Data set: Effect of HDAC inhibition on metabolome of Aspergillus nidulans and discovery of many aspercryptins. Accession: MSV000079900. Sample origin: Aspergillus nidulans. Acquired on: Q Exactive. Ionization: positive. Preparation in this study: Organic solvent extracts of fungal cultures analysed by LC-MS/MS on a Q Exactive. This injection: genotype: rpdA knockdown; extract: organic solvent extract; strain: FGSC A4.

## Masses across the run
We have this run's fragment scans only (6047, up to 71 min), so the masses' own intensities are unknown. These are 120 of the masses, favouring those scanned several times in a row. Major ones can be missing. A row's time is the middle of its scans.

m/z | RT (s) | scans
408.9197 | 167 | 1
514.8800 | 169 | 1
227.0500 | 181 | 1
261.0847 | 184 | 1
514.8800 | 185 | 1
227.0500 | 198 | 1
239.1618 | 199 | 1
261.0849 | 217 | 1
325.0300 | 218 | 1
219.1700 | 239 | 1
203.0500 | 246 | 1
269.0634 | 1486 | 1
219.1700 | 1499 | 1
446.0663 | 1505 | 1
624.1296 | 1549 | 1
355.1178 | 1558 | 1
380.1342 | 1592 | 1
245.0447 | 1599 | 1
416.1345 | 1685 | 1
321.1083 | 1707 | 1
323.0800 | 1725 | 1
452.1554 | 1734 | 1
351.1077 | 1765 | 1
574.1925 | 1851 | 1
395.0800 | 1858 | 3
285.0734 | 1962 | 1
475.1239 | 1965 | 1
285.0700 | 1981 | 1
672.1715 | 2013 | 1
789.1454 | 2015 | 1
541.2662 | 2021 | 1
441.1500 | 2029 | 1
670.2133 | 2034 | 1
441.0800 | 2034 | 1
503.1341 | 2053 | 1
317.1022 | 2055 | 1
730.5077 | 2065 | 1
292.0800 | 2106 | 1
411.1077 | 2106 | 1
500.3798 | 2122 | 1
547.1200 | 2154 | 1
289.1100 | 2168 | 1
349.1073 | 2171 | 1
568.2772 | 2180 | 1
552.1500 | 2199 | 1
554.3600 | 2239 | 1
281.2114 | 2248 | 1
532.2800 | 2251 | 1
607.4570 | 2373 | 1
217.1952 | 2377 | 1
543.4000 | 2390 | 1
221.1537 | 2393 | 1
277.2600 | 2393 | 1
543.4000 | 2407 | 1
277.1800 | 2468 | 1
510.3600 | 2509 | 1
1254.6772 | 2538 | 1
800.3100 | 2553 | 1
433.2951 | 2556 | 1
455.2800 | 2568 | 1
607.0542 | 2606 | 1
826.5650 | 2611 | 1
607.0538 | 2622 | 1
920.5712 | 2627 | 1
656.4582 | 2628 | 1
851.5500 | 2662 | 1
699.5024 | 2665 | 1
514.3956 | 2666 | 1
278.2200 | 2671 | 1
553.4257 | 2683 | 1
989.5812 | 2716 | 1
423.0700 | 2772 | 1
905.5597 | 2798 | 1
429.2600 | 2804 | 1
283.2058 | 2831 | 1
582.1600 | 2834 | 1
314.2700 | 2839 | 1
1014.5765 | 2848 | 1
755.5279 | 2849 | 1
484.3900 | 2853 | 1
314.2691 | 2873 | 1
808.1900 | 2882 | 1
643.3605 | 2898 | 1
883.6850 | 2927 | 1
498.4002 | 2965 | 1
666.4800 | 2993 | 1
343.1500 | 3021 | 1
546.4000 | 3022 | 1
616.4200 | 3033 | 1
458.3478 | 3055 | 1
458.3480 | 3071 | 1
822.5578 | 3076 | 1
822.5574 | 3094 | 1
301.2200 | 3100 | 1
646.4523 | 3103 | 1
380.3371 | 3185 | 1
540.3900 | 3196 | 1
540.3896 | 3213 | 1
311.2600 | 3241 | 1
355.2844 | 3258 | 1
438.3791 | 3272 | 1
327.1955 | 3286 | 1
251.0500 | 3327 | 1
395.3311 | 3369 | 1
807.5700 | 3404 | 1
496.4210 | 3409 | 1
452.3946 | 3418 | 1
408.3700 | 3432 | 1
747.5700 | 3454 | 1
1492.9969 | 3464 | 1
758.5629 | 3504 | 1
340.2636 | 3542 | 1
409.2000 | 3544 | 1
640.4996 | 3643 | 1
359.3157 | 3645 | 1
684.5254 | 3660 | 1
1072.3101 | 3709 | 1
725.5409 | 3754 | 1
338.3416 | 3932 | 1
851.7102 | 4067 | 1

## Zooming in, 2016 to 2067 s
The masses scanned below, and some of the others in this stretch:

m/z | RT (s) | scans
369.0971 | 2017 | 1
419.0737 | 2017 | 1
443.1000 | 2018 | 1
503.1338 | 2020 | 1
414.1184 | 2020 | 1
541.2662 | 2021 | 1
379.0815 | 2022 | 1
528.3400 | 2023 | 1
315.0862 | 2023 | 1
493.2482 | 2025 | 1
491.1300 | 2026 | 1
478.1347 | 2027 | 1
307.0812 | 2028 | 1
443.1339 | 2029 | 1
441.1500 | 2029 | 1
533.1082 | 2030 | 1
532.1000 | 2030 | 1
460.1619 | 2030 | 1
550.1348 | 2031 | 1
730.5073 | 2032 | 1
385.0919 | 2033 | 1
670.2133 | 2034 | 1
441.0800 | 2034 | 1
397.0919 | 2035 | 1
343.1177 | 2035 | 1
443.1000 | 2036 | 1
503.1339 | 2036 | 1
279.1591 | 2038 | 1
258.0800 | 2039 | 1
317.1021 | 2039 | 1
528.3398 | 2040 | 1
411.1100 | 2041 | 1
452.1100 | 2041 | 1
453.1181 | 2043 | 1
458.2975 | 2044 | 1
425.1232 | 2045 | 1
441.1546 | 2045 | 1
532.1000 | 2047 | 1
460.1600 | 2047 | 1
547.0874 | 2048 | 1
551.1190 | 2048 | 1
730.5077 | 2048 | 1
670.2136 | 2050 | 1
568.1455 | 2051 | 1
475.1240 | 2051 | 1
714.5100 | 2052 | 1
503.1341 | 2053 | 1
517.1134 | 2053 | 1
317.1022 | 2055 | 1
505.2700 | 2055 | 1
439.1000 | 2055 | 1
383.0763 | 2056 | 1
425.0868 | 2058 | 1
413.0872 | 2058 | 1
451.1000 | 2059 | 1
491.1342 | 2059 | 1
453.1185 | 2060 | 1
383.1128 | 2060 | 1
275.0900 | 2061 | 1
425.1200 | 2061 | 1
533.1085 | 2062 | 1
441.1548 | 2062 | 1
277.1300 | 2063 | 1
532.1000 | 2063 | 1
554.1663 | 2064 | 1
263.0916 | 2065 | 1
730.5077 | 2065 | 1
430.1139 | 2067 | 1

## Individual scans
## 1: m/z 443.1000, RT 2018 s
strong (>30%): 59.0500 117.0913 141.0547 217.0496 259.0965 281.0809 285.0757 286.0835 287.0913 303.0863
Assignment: Low-mass fragments fit 141.0547 C7H9O3+, 117.0913 C6H13O2+. Formula candidates: C19H23O10S+ 0.42. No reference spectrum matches.

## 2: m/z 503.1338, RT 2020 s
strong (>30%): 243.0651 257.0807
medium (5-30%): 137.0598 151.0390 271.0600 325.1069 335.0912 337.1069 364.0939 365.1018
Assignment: Likely formula C28H22O9 ([M+H]+, ion C28H23O9+). Estimated probability 0.93.

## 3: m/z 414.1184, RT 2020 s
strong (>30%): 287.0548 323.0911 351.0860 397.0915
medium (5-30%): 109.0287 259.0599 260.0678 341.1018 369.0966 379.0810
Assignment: Likely formula C21H16O8 ([M+NH4]+, ion C21H20NO8+).

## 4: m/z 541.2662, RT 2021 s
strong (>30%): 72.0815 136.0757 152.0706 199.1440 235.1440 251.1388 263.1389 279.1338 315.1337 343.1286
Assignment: Likely formula C28H36N4O7 ([M+H]+, ion C28H37N4O7+).

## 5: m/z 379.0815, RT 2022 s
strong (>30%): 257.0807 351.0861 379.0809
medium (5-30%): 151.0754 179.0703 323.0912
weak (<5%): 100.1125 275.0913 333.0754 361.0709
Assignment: Neutral losses: H2O to 361.0709. Composition C21H15O7+; not identified further.

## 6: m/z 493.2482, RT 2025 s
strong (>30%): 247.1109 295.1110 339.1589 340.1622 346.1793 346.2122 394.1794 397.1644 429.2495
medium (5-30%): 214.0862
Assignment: No formula scored well. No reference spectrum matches.

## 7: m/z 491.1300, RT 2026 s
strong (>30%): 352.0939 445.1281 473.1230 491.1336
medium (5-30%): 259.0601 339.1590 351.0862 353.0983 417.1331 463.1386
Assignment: Formula candidates: C25H24NaO9+ 0.45. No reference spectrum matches.

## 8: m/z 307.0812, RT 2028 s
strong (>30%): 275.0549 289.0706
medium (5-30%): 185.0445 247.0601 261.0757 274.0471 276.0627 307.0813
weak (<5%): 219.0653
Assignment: Neutral losses: H2O to 289.0706, CH4O to 275.0549, CH2O2 to 261.0757, C2H4O2 to 247.0601. Likely formula C15H14O7 ([M+H]+, ion C15H15O7+).

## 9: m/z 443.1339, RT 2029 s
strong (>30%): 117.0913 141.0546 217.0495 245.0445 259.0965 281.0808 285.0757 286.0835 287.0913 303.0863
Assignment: Neutral losses: C6H10O5 to 281.0808. Likely formula C23H22O9 ([M+H]+, ion C23H23O9+). Estimated probability 0.81.

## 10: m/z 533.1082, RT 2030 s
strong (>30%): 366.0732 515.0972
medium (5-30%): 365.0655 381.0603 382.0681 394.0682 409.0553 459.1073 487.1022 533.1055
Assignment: Likely formula C28H20O11 ([M+H]+, ion C28H21O11+).

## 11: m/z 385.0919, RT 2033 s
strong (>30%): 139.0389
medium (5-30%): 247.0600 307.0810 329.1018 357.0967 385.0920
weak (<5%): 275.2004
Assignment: Likely formula C20H16O8 ([M+H]+, ion C20H17O8+). Estimated probability 0.95.
Chance of each structure for C20H16O8 [M+H]+: 0.46 O=c1c(O)cccc2c(C3Oc4cc(O)cc(O)c4CC3O)cc(O)c(O)c12 | 0.54 none of these

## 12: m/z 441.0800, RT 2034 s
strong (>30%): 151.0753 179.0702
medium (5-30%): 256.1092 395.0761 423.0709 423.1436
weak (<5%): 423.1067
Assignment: Neutral losses: H2O to 423.0709, CH2O2 to 395.0761. No formula scored well. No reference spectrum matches.

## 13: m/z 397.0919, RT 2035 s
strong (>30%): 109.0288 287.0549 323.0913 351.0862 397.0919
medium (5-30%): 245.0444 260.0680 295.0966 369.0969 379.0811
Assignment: Likely formula C21H16O8 ([M+H]+, ion C21H17O8+). Estimated probability 0.96.
Chance of each structure for C21H16O8 [M+H]+: 0.26 CC1=CC(=O)C2(O)C(=O)C3=C(O)C(=O)C4=C(Oc5cc(C)cc(O)c5O4)C3(C)C12 | 0.17 CC1=CC(=O)C2(O)C(=O)C3=C(O)C(=O)C4=C(Oc5c(O)cc(C)cc5O4)C3(C)C12 | 0.57 none of these

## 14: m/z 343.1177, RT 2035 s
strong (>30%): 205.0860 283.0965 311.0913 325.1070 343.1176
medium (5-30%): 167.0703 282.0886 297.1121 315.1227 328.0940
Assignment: Neutral losses: H2O to 325.1070, CH4O to 311.0913, CH2O2 to 297.1121, C2H4O2 to 283.0965. Likely formula C19H18O6 ([M+H]+, ion C19H19O6+). Estimated probability 0.86.

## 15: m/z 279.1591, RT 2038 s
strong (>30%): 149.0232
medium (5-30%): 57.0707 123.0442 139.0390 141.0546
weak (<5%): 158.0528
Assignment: [M+H]+ of C16H22O4; probably Dibutyl phthalate, CCCCOC(=O)c1ccccc1C(=O)OCCCC or a near isomer. Estimated probability 0.78.

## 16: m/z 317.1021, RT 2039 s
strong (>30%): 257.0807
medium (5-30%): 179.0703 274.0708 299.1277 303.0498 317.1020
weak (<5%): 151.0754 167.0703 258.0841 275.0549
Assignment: Neutral losses: C2H4O2 to 257.0807. Likely formula C17H16O6 ([M+H]+, ion C17H17O6+). Estimated probability 0.74.

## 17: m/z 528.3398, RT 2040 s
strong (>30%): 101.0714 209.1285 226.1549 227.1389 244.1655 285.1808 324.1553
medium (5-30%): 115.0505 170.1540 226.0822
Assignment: Low-mass fragments fit 115.0505 C4H7N2O2+, 101.0714 C4H9N2O+. No formula scored well. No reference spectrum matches.

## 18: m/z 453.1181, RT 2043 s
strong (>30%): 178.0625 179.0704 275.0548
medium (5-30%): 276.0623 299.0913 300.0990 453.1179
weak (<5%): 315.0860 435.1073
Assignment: Likely formula C24H20O9 ([M+H]+, ion C24H21O9+). Estimated probability 0.89.

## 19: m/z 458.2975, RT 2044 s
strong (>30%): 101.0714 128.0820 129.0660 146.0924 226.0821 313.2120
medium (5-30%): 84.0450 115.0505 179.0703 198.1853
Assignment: Likely formula C21H39N5O6 ([M+H]+, ion C21H40N5O6+). Estimated probability 0.98.
Chance of each structure for C21H39N5O6 [M+H]+: 0.51 Penicimutalide G, CCCCCCCCCC(O)CC(=O)NC(CC(N)=O)C(=O)NC(CCC(N)=O)C(N)=O | 0.49 none of these

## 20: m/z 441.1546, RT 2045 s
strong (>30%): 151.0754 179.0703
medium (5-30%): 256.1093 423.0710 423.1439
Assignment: Formula C18H17FN10O3 ([M+H]+), rings plus double bonds: 15. No structure assigned.

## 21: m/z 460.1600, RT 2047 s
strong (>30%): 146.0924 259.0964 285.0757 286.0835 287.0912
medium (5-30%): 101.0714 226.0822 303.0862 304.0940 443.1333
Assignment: Likely formula C23H22O9 ([M+NH4]+, ion C23H26NO9+).

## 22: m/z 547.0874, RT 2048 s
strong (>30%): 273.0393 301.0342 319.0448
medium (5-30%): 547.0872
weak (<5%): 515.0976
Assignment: Likely formula C28H18O12 ([M+H]+, ion C28H19O12+). Estimated probability 0.94.

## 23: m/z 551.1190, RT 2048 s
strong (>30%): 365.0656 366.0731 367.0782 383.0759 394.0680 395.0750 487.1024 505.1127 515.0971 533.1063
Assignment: Likely formula C28H22O12 ([M+H]+, ion C28H23O12+).

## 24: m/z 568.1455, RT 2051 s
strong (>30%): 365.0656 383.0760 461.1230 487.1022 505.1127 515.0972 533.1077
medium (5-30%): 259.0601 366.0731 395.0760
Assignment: Likely formula C28H22O12 ([M+NH4]+, ion C28H26NO12+). Estimated probability 0.98.

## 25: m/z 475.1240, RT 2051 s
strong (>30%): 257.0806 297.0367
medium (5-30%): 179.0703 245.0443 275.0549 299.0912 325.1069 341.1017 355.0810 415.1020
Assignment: Best ion formula, uncertain: C23H23O11+.

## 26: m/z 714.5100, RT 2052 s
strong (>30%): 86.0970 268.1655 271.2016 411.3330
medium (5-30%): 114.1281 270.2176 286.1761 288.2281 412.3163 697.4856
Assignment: Neutral losses: NH3 to 697.4856. Low-mass fragments fit 114.1281 C7H16N+, 86.0970 C5H12N+. Commonly read as 86.0970 (leucine or isoleucine immonium), though other structures fit. No formula scored well. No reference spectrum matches.

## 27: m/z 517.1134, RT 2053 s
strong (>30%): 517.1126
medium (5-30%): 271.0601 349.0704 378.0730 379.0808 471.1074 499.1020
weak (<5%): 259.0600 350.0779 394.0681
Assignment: Likely formula C28H20O10 ([M+H]+, ion C28H21O10+).

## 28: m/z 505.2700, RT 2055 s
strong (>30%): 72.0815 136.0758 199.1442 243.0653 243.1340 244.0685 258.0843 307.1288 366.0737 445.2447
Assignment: Low-mass fragments fit 136.0758 C8H10NO+, 72.0815 C4H10N+. Commonly read as 136.0758 (tyrosine immonium), though other structures fit. No formula scored well. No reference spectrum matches.

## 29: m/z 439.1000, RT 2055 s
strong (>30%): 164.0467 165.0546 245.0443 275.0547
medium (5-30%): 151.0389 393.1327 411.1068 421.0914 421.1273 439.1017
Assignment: Neutral losses: H2O to 421.0914, CO to 411.1068. No formula scored well. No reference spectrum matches.

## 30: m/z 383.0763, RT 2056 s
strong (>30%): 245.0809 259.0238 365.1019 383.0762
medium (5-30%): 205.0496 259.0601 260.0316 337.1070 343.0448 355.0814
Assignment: Neutral losses: CO to 355.0814. Best ion formula, uncertain: C20H15O8+.

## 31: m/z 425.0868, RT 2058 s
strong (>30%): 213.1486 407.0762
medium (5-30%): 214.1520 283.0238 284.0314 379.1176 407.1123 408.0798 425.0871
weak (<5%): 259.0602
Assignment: Likely formula C22H16O9 ([M+H]+, ion C22H17O9+). Estimated probability 0.85.

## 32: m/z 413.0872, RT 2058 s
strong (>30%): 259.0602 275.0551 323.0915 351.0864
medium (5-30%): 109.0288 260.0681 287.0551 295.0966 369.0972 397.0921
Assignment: Composition C21H17O9+; not identified further. Estimated probability 0.99.

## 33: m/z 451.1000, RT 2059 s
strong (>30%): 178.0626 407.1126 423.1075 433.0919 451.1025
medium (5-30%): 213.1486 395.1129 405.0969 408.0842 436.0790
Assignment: Neutral losses: CO to 423.1075. Best ion formula, uncertain: C22H20NaO9+. Another ion of the same compound would help confirm this. Estimated probability 0.79.

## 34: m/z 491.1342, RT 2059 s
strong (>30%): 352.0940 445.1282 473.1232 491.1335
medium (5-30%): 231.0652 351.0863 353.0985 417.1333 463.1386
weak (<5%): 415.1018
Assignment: Likely formula C27H22O9 ([M+H]+, ion C27H23O9+). Estimated probability 0.99.

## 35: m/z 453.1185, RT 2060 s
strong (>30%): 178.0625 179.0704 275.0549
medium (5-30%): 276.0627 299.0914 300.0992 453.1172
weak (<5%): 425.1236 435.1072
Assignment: Likely formula C24H20O9 ([M+H]+, ion C24H21O9+). Estimated probability 0.89.

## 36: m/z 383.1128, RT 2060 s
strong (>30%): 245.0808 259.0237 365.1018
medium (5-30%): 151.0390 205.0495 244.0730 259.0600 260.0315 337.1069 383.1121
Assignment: Likely formula C21H18O7 ([M+H]+, ion C21H19O7+). Estimated probability 0.94.

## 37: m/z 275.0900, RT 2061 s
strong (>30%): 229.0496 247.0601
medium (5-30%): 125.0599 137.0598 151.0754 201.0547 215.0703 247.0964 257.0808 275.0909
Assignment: Neutral losses: H2O to 257.0808, CO to 247.0964, C2H4 to 247.0601, C2H6O to 229.0496. Low-mass fragments fit 125.0599 C7H9O2+. No formula scored well. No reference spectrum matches.

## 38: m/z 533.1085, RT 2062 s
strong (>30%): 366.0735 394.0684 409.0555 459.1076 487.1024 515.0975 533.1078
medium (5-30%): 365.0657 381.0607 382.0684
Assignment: Likely formula C28H20O11 ([M+H]+, ion C28H21O11+). Estimated probability 0.84.

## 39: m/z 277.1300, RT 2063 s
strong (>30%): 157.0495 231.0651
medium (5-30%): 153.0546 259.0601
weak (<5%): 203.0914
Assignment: Tentatively Triethyl citrate, CCOC(=O)CC(O)(CC(=O)OCC)C(=O)OCC or a related isomer (C12H20O7, [M+H]+). Estimated probability 0.64.
Chance of each structure for C12H20O7 [M+H]+: 0.42 Triethyl citrate, CCOC(=O)CC(O)(CC(=O)OCC)C(=O)OCC | 0.58 none of these

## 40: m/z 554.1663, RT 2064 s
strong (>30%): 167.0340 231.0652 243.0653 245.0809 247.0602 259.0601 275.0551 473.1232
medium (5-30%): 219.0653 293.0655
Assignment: No formula scored well. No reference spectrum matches.

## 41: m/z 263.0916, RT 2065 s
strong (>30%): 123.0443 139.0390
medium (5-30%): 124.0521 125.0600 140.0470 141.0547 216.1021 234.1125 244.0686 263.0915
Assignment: Likely formula C14H14O5 ([M+H]+, ion C14H15O5+). Estimated probability 0.99.
Chance of each structure for C14H14O5 [M+H]+: 0.22 violaceol i, Cc1cc(O)c(O)c(Oc2cc(C)cc(O)c2O)c1 | 0.17 violaceol-II, Cc1cc(O)c(Oc2cc(C)cc(O)c2O)c(O)c1 | 0.05 3-(2,3-dihydroxy-6-methylphenoxy)-4-methylbenzene-1,2-diol, Cc1ccc(O)c(O)c1Oc1c(C)ccc(O)c1O | 0.03 3-(2,3-dihydroxy-4-methylphenoxy)-6-methylbenzene-1,2-diol, Cc1ccc(Oc2ccc(C)c(O)c2O)c(O)c1O | 0.53 none of these

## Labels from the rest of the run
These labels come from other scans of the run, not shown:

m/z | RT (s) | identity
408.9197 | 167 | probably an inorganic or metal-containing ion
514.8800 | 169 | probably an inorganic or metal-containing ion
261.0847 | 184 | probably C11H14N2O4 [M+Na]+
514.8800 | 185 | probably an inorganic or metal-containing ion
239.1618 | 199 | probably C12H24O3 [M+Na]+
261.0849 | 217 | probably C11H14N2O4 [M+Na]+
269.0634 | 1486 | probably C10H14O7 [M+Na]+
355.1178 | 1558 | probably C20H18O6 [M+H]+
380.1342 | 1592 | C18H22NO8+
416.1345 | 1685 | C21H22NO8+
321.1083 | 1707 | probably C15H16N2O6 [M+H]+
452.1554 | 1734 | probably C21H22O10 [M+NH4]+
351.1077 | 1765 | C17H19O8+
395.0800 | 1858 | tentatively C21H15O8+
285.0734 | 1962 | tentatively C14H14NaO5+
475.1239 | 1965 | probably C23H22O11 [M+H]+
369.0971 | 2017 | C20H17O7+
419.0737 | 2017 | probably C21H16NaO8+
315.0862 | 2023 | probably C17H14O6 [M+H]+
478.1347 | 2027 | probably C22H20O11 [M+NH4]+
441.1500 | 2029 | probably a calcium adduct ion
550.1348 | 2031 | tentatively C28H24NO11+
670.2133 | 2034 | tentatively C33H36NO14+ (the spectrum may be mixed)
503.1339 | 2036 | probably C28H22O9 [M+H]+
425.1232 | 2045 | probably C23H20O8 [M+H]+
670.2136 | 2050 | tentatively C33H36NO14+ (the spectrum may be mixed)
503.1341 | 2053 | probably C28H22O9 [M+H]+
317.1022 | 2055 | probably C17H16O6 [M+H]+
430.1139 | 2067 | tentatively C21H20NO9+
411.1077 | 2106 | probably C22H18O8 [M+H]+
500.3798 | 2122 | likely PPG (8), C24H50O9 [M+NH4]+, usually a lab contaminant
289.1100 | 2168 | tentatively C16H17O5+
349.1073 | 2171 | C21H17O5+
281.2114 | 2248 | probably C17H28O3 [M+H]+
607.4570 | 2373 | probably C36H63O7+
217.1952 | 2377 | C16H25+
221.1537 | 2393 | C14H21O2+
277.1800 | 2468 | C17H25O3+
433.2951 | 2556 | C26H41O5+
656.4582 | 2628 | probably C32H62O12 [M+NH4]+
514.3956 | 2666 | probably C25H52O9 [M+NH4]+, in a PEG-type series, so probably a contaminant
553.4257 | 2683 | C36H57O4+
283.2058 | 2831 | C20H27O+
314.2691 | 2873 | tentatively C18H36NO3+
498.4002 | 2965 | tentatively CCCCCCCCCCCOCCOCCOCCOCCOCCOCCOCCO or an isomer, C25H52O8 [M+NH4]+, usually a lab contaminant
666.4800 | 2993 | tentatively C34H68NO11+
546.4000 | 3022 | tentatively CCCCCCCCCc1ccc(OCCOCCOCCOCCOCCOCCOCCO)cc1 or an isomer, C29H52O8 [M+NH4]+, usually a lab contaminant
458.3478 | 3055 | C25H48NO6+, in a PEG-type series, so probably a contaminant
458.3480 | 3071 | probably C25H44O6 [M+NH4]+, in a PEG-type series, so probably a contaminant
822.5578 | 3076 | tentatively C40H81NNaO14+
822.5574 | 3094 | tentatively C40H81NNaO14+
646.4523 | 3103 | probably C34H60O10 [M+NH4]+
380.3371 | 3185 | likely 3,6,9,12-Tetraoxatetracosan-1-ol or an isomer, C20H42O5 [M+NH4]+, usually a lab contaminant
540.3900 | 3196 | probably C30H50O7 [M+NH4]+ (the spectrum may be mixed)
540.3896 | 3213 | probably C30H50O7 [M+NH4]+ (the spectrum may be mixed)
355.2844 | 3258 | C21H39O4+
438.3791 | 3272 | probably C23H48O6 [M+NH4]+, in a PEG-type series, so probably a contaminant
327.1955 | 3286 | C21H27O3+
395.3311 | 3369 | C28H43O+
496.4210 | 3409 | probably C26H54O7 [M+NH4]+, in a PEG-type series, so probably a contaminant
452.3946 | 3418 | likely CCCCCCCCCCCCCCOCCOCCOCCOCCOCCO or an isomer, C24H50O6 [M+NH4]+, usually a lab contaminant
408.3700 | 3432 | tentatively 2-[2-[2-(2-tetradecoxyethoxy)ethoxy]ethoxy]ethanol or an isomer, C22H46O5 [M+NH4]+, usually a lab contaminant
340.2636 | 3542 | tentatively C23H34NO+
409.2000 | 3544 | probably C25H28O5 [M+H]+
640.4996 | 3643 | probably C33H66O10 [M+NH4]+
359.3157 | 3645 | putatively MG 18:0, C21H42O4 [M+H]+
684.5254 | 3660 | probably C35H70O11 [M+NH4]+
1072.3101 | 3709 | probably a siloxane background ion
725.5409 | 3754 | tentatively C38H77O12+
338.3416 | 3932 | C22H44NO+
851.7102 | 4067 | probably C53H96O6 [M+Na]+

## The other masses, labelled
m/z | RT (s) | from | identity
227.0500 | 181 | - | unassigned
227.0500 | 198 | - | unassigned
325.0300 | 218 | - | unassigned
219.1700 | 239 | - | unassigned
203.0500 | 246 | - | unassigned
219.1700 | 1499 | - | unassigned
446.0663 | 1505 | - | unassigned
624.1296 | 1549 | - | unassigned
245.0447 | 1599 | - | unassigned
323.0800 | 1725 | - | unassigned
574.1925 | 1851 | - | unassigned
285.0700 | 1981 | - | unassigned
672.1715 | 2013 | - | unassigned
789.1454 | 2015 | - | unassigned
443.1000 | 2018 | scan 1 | unassigned
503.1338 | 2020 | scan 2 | probably C28H22O9 [M+H]+
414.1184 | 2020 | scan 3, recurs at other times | probably C21H16O8 [M+NH4]+ (perhaps background, or a peak's tail)
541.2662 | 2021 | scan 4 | probably C28H36N4O7 [M+H]+
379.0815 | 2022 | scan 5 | probably C21H15O7+
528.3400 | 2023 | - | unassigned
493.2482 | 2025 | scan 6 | unassigned
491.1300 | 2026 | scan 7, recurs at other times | unassigned (perhaps background, or a peak's tail)
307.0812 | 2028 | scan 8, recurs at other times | probably C15H14O7 [M+H]+ (perhaps background, or a peak's tail)
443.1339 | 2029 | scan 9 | probably C23H22O9 [M+H]+
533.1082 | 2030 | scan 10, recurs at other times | probably C28H20O11 [M+H]+ (perhaps background, or a peak's tail)
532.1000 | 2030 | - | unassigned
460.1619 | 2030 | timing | probably [M+NH4]+ of the molecule that gives 443.1339 (C23H22O9)
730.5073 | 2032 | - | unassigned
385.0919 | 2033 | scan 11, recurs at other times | probably C20H16O8 [M+H]+ (perhaps background, or a peak's tail)
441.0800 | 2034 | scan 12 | unassigned
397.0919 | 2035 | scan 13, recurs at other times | probably C21H16O8 [M+H]+ (perhaps background, or a peak's tail)
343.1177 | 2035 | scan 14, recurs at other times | probably C19H18O6 [M+H]+ (perhaps background, or a peak's tail)
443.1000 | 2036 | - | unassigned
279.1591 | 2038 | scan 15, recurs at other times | likely Dibutyl phthalate or an isomer, C16H22O4 [M+H]+, usually a lab contaminant (perhaps background, or a peak's tail)
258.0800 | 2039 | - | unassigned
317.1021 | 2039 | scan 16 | probably C17H16O6 [M+H]+
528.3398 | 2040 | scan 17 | unassigned
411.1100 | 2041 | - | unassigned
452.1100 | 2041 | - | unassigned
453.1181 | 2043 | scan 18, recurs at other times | probably C24H20O9 [M+H]+ (perhaps background, or a peak's tail)
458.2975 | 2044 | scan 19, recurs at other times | probably C21H39N5O6 [M+H]+ (perhaps background, or a peak's tail)
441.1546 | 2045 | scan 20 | probably C18H17FN10O3 [M+H]+
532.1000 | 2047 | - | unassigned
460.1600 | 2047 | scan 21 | probably C23H22O9 [M+NH4]+
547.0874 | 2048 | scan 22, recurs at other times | probably C28H18O12 [M+H]+ (perhaps background, or a peak's tail)
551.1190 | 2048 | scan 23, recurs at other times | probably C28H22O12 [M+H]+ (perhaps background, or a peak's tail)
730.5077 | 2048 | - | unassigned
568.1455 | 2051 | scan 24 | probably C28H22O12 [M+NH4]+
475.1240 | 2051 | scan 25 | tentatively C23H23O11+
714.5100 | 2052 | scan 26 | unassigned
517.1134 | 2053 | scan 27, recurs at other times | probably C28H20O10 [M+H]+ (perhaps background, or a peak's tail)
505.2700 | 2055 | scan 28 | unassigned
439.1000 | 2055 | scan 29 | unassigned
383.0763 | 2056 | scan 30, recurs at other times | tentatively C20H15O8+ (perhaps background, or a peak's tail)
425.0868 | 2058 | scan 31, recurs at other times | probably C22H16O9 [M+H]+ (perhaps background, or a peak's tail)
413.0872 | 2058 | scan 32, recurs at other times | C21H17O9+ (perhaps background, or a peak's tail)
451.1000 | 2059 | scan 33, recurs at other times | tentatively C22H20NaO9+ (perhaps background, or a peak's tail)
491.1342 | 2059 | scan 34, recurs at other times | probably C27H22O9 [M+H]+ (perhaps background, or a peak's tail)
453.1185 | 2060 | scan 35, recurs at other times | probably C24H20O9 [M+H]+ (perhaps background, or a peak's tail)
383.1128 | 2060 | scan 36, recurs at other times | probably C21H18O7 [M+H]+ (perhaps background, or a peak's tail)
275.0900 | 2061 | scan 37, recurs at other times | unassigned (perhaps background, or a peak's tail)
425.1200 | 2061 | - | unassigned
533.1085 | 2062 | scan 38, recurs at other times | probably C28H20O11 [M+H]+ (perhaps background, or a peak's tail)
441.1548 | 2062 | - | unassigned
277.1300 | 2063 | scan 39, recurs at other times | tentatively Triethyl citrate or an isomer, C12H20O7 [M+H]+, usually a lab contaminant (perhaps background, or a peak's tail)
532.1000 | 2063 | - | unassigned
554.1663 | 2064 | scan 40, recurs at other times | unassigned (perhaps background, or a peak's tail)
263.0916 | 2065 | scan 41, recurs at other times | probably C14H14O5 [M+H]+ (perhaps background, or a peak's tail)
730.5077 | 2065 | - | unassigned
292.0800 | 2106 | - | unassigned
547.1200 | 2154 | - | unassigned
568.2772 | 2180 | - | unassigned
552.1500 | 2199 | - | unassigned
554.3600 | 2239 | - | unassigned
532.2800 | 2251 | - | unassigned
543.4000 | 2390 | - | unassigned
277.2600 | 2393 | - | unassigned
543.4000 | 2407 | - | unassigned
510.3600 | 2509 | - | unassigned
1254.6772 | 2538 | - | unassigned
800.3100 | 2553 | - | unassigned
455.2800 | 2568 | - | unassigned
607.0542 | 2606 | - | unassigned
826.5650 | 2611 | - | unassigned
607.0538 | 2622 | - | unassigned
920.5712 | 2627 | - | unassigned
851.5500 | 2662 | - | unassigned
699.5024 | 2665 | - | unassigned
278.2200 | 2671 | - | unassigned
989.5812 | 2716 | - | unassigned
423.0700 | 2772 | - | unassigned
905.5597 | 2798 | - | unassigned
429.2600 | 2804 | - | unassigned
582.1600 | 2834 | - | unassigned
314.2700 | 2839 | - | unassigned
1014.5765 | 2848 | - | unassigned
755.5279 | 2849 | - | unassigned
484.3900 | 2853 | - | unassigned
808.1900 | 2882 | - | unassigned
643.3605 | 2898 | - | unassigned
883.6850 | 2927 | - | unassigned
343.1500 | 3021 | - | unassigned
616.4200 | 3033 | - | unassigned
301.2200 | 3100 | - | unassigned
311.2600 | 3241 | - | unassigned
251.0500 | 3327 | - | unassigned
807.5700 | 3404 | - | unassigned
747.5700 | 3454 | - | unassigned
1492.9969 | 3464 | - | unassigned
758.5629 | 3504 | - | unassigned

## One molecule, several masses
- At 2029 s, 2 masses probably come from one molecule, C23H22O9: 443.1339 [M+H]+ and 460.1619 [M+NH4]+.